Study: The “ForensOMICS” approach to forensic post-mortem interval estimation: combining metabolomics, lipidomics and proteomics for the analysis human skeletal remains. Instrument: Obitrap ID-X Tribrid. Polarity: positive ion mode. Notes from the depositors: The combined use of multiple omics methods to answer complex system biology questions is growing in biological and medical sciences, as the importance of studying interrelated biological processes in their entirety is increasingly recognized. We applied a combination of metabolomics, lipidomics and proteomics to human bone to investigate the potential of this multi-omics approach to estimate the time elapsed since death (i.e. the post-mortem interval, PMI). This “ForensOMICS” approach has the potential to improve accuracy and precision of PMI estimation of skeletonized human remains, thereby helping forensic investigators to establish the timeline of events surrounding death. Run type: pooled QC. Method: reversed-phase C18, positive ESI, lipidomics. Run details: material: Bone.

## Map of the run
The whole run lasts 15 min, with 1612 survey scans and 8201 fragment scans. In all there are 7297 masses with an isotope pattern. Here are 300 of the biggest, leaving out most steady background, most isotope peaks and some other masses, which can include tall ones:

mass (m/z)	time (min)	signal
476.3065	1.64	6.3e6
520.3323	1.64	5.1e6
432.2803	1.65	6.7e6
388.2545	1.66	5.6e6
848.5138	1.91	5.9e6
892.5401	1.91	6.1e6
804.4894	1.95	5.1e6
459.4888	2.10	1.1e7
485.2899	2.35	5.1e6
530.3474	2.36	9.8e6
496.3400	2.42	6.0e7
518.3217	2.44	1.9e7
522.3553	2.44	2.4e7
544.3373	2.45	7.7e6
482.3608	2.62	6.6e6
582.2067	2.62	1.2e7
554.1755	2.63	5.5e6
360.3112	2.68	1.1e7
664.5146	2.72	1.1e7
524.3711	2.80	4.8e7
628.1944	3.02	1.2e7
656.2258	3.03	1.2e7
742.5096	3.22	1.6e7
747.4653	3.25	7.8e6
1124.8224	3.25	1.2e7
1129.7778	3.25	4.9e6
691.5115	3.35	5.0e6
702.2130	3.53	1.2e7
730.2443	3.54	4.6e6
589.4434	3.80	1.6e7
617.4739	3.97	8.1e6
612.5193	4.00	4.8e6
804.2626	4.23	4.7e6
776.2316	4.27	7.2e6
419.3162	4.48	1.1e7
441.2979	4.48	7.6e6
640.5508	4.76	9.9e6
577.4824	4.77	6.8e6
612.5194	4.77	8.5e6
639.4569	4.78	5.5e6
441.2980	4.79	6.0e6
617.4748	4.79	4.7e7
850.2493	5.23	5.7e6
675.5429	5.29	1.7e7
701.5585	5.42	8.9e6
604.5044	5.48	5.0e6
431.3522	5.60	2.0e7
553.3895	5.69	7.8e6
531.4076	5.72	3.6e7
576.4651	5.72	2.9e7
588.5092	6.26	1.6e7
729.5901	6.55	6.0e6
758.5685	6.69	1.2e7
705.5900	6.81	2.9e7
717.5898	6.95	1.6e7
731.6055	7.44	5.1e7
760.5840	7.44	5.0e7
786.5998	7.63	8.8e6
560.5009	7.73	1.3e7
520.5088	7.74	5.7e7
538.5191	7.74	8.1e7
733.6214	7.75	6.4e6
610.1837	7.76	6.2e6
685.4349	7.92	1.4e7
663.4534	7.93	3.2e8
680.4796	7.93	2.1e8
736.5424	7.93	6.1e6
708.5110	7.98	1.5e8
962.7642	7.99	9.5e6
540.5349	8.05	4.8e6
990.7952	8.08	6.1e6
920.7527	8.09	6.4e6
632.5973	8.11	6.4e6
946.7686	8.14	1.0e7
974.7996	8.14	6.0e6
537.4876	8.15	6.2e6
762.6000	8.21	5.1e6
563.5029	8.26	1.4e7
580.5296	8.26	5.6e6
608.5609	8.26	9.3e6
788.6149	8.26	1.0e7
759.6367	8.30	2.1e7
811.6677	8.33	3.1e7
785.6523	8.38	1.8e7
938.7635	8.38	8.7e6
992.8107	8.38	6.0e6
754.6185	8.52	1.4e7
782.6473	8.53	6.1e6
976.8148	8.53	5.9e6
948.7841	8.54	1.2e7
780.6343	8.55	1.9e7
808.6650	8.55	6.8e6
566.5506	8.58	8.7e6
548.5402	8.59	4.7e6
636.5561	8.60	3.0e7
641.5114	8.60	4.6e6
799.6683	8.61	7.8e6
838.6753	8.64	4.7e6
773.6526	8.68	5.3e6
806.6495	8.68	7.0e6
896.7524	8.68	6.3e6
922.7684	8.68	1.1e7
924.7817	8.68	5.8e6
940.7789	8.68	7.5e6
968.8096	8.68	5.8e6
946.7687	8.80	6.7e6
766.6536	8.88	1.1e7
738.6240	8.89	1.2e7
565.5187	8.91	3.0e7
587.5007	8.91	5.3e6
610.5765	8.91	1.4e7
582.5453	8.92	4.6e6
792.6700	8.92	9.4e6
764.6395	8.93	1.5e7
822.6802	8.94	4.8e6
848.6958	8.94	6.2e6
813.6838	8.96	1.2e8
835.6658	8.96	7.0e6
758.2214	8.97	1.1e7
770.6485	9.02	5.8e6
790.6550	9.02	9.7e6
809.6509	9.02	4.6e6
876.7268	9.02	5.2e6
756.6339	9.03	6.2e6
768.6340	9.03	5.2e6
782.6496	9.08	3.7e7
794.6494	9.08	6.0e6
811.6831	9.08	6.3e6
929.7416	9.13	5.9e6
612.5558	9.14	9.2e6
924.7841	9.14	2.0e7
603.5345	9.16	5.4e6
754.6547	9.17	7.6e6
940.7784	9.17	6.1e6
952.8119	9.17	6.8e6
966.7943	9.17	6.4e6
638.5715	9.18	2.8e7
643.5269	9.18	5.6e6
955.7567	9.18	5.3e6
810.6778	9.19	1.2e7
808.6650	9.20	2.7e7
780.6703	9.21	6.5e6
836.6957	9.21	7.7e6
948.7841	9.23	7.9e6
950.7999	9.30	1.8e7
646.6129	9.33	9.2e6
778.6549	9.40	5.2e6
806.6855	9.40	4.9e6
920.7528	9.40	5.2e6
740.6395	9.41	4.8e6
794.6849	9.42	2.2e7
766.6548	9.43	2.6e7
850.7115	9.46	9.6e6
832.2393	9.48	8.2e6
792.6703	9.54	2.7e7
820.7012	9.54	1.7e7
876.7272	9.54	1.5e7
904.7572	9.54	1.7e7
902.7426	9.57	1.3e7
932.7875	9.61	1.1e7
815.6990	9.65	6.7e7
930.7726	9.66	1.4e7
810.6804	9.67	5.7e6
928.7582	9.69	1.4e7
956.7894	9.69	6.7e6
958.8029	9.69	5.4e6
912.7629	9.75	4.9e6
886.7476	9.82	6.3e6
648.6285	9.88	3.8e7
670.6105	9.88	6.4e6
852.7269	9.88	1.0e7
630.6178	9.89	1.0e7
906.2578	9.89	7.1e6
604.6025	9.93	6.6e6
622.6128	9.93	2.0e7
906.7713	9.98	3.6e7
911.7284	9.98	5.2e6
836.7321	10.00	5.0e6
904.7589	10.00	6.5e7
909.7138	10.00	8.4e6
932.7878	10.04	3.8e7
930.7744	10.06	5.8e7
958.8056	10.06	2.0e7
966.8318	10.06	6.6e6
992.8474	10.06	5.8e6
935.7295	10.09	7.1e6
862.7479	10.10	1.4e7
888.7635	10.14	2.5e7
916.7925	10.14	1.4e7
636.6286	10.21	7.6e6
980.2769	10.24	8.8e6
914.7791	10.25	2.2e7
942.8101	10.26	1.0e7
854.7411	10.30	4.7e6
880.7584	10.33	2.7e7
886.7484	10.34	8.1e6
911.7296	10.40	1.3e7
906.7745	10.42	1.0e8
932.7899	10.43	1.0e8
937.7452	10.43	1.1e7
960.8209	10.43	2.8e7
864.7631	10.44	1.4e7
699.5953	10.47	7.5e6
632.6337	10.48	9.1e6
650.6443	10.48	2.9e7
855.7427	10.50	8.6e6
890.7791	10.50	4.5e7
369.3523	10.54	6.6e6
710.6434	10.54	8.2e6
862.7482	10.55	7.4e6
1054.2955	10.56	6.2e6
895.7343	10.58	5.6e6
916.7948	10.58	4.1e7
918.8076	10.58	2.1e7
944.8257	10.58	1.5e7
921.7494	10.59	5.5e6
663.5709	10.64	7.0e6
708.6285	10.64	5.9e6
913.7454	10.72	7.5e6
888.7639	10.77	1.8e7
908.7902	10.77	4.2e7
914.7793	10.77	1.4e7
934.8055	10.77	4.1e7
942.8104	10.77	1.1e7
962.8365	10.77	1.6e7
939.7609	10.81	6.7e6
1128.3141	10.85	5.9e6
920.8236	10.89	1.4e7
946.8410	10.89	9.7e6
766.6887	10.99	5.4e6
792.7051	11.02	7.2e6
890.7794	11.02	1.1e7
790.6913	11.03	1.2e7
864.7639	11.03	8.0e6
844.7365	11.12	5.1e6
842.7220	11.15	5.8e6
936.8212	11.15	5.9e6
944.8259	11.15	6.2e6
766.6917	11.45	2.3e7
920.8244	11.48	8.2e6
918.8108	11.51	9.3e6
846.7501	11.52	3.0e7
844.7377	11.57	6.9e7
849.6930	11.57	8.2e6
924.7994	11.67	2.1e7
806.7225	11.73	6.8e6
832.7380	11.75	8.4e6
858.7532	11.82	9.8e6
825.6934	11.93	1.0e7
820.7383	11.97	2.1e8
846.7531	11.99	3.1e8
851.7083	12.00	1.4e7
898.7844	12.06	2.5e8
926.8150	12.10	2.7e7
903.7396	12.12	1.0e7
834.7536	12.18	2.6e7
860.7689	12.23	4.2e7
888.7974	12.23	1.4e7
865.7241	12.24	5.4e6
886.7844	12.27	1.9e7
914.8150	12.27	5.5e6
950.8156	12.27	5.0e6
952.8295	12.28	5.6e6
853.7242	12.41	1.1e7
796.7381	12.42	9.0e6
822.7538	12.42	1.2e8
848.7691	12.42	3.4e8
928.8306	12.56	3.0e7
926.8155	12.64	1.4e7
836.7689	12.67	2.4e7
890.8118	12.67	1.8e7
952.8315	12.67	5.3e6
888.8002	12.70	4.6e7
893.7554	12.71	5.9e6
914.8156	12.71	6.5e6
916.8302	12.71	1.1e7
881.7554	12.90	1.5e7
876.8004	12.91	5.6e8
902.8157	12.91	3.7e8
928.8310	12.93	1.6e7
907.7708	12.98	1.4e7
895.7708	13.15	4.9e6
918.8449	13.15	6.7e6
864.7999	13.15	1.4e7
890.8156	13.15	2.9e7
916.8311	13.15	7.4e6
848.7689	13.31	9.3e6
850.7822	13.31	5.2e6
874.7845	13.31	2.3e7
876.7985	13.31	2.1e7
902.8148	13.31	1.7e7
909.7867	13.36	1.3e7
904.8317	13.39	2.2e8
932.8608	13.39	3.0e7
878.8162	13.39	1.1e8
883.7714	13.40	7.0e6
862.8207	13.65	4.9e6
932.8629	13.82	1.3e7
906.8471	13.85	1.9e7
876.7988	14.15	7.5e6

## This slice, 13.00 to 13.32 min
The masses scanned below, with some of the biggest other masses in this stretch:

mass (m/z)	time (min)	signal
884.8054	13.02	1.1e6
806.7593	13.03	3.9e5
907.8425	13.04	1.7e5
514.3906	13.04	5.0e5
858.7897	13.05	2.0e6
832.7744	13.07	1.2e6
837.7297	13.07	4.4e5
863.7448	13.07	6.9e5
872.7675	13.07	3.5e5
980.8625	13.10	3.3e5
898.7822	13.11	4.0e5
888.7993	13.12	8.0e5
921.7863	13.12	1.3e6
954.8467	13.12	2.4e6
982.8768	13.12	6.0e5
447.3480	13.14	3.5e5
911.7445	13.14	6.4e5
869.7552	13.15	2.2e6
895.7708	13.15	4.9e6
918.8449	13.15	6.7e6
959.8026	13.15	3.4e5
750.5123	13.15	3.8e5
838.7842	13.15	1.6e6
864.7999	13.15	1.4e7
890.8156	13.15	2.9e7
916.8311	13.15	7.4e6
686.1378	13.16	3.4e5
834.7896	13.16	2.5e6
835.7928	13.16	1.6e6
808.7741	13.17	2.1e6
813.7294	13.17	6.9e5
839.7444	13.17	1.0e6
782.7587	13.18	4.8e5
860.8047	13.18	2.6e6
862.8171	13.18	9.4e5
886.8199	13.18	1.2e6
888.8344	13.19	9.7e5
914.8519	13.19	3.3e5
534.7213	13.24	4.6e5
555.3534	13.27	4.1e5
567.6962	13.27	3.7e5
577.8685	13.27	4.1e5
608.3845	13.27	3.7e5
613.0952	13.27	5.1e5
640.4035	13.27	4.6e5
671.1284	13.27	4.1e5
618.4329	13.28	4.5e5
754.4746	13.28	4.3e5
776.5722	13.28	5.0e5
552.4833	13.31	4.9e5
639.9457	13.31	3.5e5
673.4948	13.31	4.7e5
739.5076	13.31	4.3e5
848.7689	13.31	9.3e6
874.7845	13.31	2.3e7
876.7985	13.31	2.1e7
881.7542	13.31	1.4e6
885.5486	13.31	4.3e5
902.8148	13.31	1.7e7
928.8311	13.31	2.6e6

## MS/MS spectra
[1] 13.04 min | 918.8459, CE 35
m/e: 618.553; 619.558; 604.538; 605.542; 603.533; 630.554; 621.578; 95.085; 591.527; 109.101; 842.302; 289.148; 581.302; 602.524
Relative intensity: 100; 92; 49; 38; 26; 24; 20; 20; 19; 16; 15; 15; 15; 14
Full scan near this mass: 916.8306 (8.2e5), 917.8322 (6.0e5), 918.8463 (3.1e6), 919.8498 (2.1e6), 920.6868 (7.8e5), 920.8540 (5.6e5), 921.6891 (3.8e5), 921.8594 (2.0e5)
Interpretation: The ion is C58H112NO6+.

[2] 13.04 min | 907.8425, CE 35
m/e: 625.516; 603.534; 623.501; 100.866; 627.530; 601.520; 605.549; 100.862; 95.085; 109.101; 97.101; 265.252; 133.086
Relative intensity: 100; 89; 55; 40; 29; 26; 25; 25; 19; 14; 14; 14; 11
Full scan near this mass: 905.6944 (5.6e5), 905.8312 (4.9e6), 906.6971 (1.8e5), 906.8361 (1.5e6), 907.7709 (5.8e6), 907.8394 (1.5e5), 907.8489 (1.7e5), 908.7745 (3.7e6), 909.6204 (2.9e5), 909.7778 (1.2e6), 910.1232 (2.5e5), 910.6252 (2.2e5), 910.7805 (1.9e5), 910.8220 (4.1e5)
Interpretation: The ion is C56H111N2O6+. Another ion of the same compound would help confirm this. The spectrum may be mixed.

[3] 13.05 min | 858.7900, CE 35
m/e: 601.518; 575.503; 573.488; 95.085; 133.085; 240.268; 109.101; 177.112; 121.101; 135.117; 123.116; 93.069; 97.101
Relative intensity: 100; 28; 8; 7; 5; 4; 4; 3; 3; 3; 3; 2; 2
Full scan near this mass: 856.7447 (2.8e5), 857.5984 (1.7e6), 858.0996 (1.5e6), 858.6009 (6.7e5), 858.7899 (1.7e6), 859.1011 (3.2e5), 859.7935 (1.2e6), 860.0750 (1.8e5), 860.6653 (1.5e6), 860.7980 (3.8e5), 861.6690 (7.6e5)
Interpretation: C55H104NO5+; most likely C55H100O5 as [M+NH4]+. No structure assigned.
Peaks:
  95.085 C7H11+
  573.488 C37H65O4+
  575.503 C37H67O4+
  601.518 C39H69O4+

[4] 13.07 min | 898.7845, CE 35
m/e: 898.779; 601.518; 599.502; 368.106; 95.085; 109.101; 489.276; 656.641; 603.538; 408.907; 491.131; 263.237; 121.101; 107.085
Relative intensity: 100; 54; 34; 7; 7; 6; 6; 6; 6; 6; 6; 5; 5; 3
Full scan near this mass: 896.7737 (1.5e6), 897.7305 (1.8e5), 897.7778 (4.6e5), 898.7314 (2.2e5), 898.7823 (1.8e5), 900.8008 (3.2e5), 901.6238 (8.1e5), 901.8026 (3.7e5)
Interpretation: C57H104NO6+; most likely C57H100O6 as [M+NH4]+. No structure assigned. Class: Glycerolipids.
Peaks:
  95.085 C7H11+
  107.085 C8H11+
  109.101 C8H13+
  121.101 C9H13+
  263.237 C18H31O+
  599.502 C39H67O4+
  601.518 C39H69O4+
  898.779 precursor

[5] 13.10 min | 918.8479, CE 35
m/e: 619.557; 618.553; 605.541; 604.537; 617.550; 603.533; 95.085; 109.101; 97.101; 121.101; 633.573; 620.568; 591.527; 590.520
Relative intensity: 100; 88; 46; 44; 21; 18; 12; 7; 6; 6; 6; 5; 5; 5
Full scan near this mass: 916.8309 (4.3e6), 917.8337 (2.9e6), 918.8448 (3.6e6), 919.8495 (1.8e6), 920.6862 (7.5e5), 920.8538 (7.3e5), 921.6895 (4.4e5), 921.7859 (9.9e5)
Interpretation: The ion is C58H112NO6+.

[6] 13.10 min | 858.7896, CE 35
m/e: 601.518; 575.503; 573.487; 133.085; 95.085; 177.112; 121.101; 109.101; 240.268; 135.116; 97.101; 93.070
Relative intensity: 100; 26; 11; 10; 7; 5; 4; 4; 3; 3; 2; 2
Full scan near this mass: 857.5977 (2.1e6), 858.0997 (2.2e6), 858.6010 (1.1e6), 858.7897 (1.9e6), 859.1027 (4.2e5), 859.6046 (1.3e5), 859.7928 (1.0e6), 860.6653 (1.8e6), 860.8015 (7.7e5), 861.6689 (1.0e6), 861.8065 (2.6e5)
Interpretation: Tentative composition C55H104NO5+.
Peaks:
  95.085 C7H11+
  121.101 C9H13+
  573.487 C37H65O4+
  575.503 C37H67O4+
  601.518 C39H69O4+

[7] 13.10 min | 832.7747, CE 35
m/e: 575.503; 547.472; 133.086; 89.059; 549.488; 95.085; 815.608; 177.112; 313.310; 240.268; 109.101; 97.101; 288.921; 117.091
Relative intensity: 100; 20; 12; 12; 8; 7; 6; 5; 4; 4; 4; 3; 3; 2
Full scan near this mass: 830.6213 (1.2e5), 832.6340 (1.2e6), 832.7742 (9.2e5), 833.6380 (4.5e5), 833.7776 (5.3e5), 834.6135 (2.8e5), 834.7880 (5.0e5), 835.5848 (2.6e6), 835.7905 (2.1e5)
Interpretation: C53H102NO5+; most likely C53H98O5 as [M+NH4]+. No structure assigned. Class: Glycerolipids. The spectrum may be mixed.
Peaks:
  95.085 C7H11+
  240.268 C16H34N+
  313.310 C20H41O2+
  547.472 C35H63O4+
  549.488 C35H65O4+
  575.503 C37H67O4+

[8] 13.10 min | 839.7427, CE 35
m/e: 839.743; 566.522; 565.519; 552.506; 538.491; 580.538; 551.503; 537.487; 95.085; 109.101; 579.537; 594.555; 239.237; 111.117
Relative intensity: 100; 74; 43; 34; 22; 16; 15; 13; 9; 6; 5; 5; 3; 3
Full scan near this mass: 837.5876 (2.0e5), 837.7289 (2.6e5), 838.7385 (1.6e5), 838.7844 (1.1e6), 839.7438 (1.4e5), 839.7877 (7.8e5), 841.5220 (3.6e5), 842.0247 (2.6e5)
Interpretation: Tentative composition C53H100NaO5+. Another ion of the same compound would help confirm this. The spectrum may be mixed.

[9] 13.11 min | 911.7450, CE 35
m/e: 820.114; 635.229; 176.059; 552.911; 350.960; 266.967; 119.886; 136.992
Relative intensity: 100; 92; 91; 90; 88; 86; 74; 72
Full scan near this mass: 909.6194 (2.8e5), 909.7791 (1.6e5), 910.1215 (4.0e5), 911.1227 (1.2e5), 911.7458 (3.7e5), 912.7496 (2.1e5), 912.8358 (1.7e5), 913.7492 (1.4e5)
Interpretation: The ion is C56H104KO6+. Another ion of the same compound would help confirm this. Much of the strong signal is not assigned to this ion.

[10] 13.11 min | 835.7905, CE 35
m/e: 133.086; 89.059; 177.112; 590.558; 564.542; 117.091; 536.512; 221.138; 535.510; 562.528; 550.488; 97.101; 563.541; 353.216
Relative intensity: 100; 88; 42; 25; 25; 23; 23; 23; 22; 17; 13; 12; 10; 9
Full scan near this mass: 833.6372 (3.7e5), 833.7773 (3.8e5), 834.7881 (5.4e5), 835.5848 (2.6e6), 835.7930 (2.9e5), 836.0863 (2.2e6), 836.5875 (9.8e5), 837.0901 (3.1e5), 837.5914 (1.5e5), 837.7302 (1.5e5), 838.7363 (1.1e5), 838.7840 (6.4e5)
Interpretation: Tentative composition C53H104NO5+. The spectrum may be mixed.

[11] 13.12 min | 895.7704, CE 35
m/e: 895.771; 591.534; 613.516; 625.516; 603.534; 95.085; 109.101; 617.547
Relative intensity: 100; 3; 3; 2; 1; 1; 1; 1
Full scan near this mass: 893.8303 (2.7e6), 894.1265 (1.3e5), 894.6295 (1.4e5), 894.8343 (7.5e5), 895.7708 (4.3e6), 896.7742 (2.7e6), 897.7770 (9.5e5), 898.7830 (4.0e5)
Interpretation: Comes out with scan 9, and together they fit one molecule, C56H104O6, as [M+K]+ there and [M+Na]+ here. So this ion is probably C56H104NaO6+.
Peaks:
  95.085 C7H11+
  109.101 C8H13+
  591.534 C38H71O4+
  603.534 C39H71O4+
  625.516 C39H70NaO4+
  895.771 precursor

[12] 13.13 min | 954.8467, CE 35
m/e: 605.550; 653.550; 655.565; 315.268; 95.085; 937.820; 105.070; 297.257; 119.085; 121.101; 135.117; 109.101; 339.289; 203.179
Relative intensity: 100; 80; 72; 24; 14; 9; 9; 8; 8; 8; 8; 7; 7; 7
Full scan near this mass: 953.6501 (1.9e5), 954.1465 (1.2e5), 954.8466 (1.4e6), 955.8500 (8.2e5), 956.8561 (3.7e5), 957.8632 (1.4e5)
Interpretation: Level 3: TG 58:5 | C61H108O6 | [M+NH4]+.
Peaks:
  95.085 C7H11+
  105.070 C8H9+
  109.101 C8H13+
  119.085 C9H11+
  121.101 C9H13+
  135.117 C10H15+
  203.179 C15H23+
  297.257 C22H33+
  315.268 C22H35O+
  339.289 C21H39O3+
  605.550 C39H73O4+
  653.550 C43H73O4+
  655.565 C43H75O4+
  937.820 C61H109O6+ (loss of NH3)

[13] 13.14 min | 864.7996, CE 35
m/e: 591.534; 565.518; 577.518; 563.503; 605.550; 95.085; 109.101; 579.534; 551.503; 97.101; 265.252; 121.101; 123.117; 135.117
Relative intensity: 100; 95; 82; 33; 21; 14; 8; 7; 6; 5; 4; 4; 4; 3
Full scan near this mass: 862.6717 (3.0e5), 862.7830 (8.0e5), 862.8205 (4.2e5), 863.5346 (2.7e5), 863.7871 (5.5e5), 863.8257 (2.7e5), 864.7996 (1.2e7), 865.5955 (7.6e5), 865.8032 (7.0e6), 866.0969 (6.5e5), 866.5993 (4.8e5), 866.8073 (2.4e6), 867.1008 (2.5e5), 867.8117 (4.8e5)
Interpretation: [M+NH4]+ of TG 51:1, C54H102O6 (rule-based lipid annotation).
Peaks:
  95.085 C7H11+
  97.101 C7H13+
  109.101 C8H13+
  121.101 C9H13+
  123.117 C9H15+
  265.252 C18H33O+
  551.503 C35H67O4+
  563.503 C36H67O4+
  565.518 C36H69O4+
  577.518 C37H69O4+
  579.534 C37H71O4+
  591.534 C38H71O4+
  605.550 C39H73O4+

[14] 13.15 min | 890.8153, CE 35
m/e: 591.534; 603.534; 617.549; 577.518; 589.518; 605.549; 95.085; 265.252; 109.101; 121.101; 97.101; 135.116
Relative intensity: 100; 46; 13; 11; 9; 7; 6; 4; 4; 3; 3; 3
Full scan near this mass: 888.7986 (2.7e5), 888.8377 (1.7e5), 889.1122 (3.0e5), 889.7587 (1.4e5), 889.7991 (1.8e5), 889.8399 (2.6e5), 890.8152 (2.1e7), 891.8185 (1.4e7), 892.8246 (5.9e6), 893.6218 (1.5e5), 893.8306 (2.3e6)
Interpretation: Appears at about the same time as scan 11, and together they fit one molecule, C56H104O6, as [M+Na]+ there and [M+NH4]+ here. Lipid: TG 53:2 (C56H104O6, [M+NH4]+).
Peaks:
  95.085 C7H11+
  577.518 C37H69O4+
  589.518 C38H69O4+
  591.534 C38H71O4+
  603.534 C39H71O4+
  605.549 C39H73O4+
  617.549 C40H73O4+

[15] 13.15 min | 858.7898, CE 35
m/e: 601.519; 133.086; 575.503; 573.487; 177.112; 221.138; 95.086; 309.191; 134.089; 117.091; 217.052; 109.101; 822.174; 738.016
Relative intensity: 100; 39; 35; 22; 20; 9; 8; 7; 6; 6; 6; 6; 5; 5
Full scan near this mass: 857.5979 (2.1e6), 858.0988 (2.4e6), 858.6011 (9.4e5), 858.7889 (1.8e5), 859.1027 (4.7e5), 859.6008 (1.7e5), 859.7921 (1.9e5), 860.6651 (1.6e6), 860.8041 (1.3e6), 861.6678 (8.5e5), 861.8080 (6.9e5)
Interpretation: Tentative composition C55H104NO5+. The spectrum may be mixed.
Peaks:
  95.086 C7H11+
  109.101 C8H13+
  117.091 C6H13O2+
  573.487 C37H65O4+
  575.503 C37H67O4+
  601.519 C39H69O4+

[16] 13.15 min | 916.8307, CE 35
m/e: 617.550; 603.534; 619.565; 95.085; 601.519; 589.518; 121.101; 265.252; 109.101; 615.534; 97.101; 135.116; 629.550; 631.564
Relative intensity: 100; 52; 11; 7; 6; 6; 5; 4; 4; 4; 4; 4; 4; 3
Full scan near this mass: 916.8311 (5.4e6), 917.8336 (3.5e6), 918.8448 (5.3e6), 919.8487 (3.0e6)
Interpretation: triacylglycerol; TG 55:3; C58H106O6; [M+NH4]+.
Peaks:
  95.085 C7H11+
  109.101 C8H13+
  121.101 C9H13+
  265.252 C18H33O+
  589.518 C38H69O4+
  601.519 C39H69O4+
  603.534 C39H71O4+
  615.534 C40H71O4+
  617.550 C40H73O4+
  619.565 C40H75O4+

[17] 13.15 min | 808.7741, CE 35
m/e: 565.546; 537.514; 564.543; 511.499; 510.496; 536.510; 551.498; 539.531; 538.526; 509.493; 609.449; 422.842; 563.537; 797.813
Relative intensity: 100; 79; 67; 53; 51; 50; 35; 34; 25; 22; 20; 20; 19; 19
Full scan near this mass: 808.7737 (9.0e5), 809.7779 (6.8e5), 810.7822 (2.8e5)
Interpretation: The ion is C51H102NO5+. A better scan would help confirm this.

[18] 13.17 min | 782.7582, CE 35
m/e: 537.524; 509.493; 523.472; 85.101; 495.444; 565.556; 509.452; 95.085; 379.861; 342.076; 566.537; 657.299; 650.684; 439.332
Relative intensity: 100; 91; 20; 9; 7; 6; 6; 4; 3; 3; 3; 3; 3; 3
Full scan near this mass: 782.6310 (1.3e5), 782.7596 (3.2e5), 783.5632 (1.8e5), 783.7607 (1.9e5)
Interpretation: C49H100NO5+; most likely C49H96O5 as [M+NH4]+. No structure assigned. Class: Glycerolipids.
Peaks:
  85.101 C6H13+
  509.493 C33H65O3+
  537.524 C35H69O3+
  565.556 C37H73O3+

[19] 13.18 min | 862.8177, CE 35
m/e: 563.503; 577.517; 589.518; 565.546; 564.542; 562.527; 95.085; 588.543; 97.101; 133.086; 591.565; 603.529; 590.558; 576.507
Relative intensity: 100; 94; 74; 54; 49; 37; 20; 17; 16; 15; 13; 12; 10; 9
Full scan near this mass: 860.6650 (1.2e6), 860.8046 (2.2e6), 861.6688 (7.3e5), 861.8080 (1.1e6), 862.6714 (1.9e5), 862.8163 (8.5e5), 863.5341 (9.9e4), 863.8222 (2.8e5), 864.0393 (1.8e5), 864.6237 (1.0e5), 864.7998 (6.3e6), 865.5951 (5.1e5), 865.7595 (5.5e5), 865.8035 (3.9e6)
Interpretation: Tentative composition C55H108NO5+. A better scan would help confirm this.

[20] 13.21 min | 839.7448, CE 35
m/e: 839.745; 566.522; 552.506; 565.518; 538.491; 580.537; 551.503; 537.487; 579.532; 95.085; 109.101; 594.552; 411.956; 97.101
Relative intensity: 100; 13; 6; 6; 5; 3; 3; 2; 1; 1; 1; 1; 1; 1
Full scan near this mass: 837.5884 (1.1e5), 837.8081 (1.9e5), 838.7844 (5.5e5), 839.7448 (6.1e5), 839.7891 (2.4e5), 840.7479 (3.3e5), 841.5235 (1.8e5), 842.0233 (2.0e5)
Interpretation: The ion is C53H100NaO5+. Another ion of the same compound would help confirm this.

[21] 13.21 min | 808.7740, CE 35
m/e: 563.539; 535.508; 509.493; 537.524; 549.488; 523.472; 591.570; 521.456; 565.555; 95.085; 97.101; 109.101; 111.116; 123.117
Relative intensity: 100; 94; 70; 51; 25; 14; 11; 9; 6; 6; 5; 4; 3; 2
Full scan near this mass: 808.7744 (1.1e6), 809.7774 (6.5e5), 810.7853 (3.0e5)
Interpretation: C51H102NO5+; most likely C51H98O5 as [M+NH4]+. No structure assigned. Class: Glycerolipids.
Peaks:
  95.085 C7H11+
  97.101 C7H13+
  509.493 C33H65O3+
  523.472 C33H63O4+
  535.508 C35H67O3+
  537.524 C35H69O3+
  563.539 C37H71O3+
  565.555 C37H73O3+
  591.570 C39H75O3+

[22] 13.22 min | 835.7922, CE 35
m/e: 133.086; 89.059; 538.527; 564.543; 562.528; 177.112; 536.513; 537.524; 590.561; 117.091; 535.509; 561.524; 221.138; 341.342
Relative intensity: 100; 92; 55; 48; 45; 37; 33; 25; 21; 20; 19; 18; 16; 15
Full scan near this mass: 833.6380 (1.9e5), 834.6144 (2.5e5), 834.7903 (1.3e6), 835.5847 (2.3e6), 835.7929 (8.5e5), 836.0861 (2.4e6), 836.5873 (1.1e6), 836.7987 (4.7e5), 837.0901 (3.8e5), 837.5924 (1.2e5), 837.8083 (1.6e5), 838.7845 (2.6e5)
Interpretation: Tentative composition C53H104NO5+. The spectrum may be mixed.

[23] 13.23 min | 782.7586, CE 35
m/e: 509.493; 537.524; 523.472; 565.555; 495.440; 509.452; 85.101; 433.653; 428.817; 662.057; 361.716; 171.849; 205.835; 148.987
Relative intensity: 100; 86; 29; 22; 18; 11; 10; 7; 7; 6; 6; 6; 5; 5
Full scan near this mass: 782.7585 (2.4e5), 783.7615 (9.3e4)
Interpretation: Tentative composition C49H100NO5+.
Peaks:
  85.101 C6H13+
  509.493 C33H65O3+
  537.524 C35H69O3+
  565.555 C37H73O3+

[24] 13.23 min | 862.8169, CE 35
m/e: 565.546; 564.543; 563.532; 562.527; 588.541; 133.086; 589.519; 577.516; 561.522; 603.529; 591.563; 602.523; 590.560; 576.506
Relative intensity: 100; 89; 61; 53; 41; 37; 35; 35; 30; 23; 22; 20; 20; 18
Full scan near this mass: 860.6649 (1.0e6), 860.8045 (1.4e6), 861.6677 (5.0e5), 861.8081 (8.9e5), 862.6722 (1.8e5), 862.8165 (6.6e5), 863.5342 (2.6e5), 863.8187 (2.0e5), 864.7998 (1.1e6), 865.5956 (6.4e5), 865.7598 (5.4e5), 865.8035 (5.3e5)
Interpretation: Tentative composition C55H108NO5+. A better scan would help confirm this.

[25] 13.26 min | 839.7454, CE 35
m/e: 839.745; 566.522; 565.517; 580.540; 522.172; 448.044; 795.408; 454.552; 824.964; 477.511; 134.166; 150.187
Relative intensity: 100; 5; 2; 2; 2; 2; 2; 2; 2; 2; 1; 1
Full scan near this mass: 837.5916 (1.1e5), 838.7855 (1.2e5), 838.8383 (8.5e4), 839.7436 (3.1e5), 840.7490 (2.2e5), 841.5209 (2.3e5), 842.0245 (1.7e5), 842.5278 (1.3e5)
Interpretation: The ion is C53H100NaO5+. Another ion of the same compound would help confirm this.

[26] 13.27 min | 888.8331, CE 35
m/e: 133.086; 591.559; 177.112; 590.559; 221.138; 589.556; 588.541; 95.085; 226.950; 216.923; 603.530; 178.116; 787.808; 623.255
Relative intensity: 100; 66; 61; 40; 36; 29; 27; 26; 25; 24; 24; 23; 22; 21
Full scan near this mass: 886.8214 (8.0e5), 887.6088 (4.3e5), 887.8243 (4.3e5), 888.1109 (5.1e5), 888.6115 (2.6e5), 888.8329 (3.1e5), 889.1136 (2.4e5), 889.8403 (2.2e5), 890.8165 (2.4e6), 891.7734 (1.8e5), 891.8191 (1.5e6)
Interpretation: Tentative composition C57H110NO5+. A better scan would help confirm this. The spectrum may be mixed.
Peaks:
  95.085 C7H11+
  589.556 C39H73O3+

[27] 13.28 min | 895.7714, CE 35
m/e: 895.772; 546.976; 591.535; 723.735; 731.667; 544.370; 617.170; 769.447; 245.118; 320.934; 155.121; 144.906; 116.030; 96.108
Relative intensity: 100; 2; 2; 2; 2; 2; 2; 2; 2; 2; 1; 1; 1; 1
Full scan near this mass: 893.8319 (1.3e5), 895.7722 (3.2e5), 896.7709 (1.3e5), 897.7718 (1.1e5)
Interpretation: Appears at about the same time as scan 14, and together they fit one molecule, C56H104O6, as [M+NH4]+ there and [M+Na]+ here. The ion is then C56H104NaO6+.

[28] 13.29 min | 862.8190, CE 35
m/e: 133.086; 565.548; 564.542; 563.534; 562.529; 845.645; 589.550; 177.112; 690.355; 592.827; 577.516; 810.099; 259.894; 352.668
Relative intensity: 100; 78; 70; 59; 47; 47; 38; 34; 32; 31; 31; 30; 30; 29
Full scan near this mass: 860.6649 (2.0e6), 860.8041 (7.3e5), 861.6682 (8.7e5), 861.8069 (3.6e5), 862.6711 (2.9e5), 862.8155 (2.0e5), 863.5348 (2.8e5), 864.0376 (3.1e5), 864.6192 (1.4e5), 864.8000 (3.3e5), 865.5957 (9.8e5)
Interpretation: Tentative composition C55H108NO5+. A better scan would help confirm this. The spectrum may be mixed.

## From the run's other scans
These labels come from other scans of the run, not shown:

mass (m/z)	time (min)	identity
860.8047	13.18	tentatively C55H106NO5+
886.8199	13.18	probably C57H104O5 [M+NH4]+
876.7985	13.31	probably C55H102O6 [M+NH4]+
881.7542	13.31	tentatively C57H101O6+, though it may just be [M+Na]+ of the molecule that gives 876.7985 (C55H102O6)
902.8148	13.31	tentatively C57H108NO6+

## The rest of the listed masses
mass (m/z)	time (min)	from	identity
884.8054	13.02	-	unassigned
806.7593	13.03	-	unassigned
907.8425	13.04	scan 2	probably C56H111N2O6+ (the spectrum may be mixed)
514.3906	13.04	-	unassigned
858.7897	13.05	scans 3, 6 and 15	probably C55H100O5 [M+NH4]+
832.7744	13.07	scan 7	probably C53H98O5 [M+NH4]+ (the spectrum may be mixed)
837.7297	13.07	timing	probably [M+Na]+ of the molecule that gives 832.7744 (C53H98O5)
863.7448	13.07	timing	probably [M+Na]+ of the molecule that gives 858.7897 (C55H100O5)
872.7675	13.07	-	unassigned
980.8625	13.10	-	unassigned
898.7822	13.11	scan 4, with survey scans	probably an isotope peak of 895.7708, and not the ion that its scan alone suggests
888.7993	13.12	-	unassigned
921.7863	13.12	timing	probably [M+Na]+ of the molecule that gives 916.8311 (TG 55:3)
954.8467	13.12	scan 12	TG 58:5, C61H108O6 [M+NH4]+
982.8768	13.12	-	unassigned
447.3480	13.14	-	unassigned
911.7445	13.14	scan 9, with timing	probably [M+K]+ of the molecule that gives 890.8156 (TG 53:2)
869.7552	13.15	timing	probably [M+Na]+ of the molecule that gives 864.7999 (TG 51:1)
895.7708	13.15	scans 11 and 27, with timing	probably [M+Na]+ of the molecule that gives 890.8156 (TG 53:2)
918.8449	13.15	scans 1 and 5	probably C58H112NO6+
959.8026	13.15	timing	probably [M+Na]+ of the molecule that gives 954.8467 (TG 58:5)
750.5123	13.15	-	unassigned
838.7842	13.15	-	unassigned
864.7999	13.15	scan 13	TG 51:1, C54H102O6 [M+NH4]+
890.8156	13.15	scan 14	TG 53:2, C56H104O6 [M+NH4]+
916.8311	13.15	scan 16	TG 55:3, C58H106O6 [M+NH4]+
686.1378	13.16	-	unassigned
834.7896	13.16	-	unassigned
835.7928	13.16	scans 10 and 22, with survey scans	probably an isotope peak of 834.7896
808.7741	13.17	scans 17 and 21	probably C51H98O5 [M+NH4]+
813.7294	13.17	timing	probably [M+Na]+ of the molecule that gives 808.7741 (C51H98O5)
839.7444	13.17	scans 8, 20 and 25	tentatively C53H100NaO5+ (the spectrum may be mixed)
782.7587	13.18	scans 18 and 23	probably C49H96O5 [M+NH4]+
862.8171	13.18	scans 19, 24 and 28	tentatively C55H108NO5+
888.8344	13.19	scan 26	tentatively C57H110NO5+ (the spectrum may be mixed)
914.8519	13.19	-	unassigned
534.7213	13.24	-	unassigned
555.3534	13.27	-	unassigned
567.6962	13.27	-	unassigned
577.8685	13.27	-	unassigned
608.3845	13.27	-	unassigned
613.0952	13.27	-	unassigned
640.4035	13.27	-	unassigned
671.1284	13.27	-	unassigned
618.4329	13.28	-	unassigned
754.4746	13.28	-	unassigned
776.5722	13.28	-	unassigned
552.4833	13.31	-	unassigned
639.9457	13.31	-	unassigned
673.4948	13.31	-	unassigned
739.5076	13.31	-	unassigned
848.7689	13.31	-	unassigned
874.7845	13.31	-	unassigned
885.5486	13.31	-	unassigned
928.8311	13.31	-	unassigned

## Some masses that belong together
- At 13.05 min, 2 masses probably come from one molecule, C55H100O5: 858.7897 [M+NH4]+ and 863.7448 [M+Na]+.
- At 13.07 min, 2 masses probably come from one molecule, C53H98O5: 832.7744 [M+NH4]+ and 837.7297 [M+Na]+.
- At 13.12 min, 2 masses probably come from one molecule, TG 58:5 (C61H108O6): 954.8467 [M+NH4]+ and 959.8026 [M+Na]+.
- At 13.15 min, 3 masses probably come from one molecule, TG 53:2 (C56H104O6): 890.8156 [M+NH4]+, 895.7708 [M+Na]+ and 911.7445 [M+K]+.
- At 13.15 min, 2 masses probably come from one molecule, TG 51:1 (C54H102O6): 864.7999 [M+NH4]+ and 869.7552 [M+Na]+.
- At 13.15 min, 2 masses probably come from one molecule, TG 55:3 (C58H106O6): 916.8311 [M+NH4]+ and 921.7863 [M+Na]+.
- At 13.17 min, 2 masses probably come from one molecule, C51H98O5: 808.7741 [M+NH4]+ and 813.7294 [M+Na]+.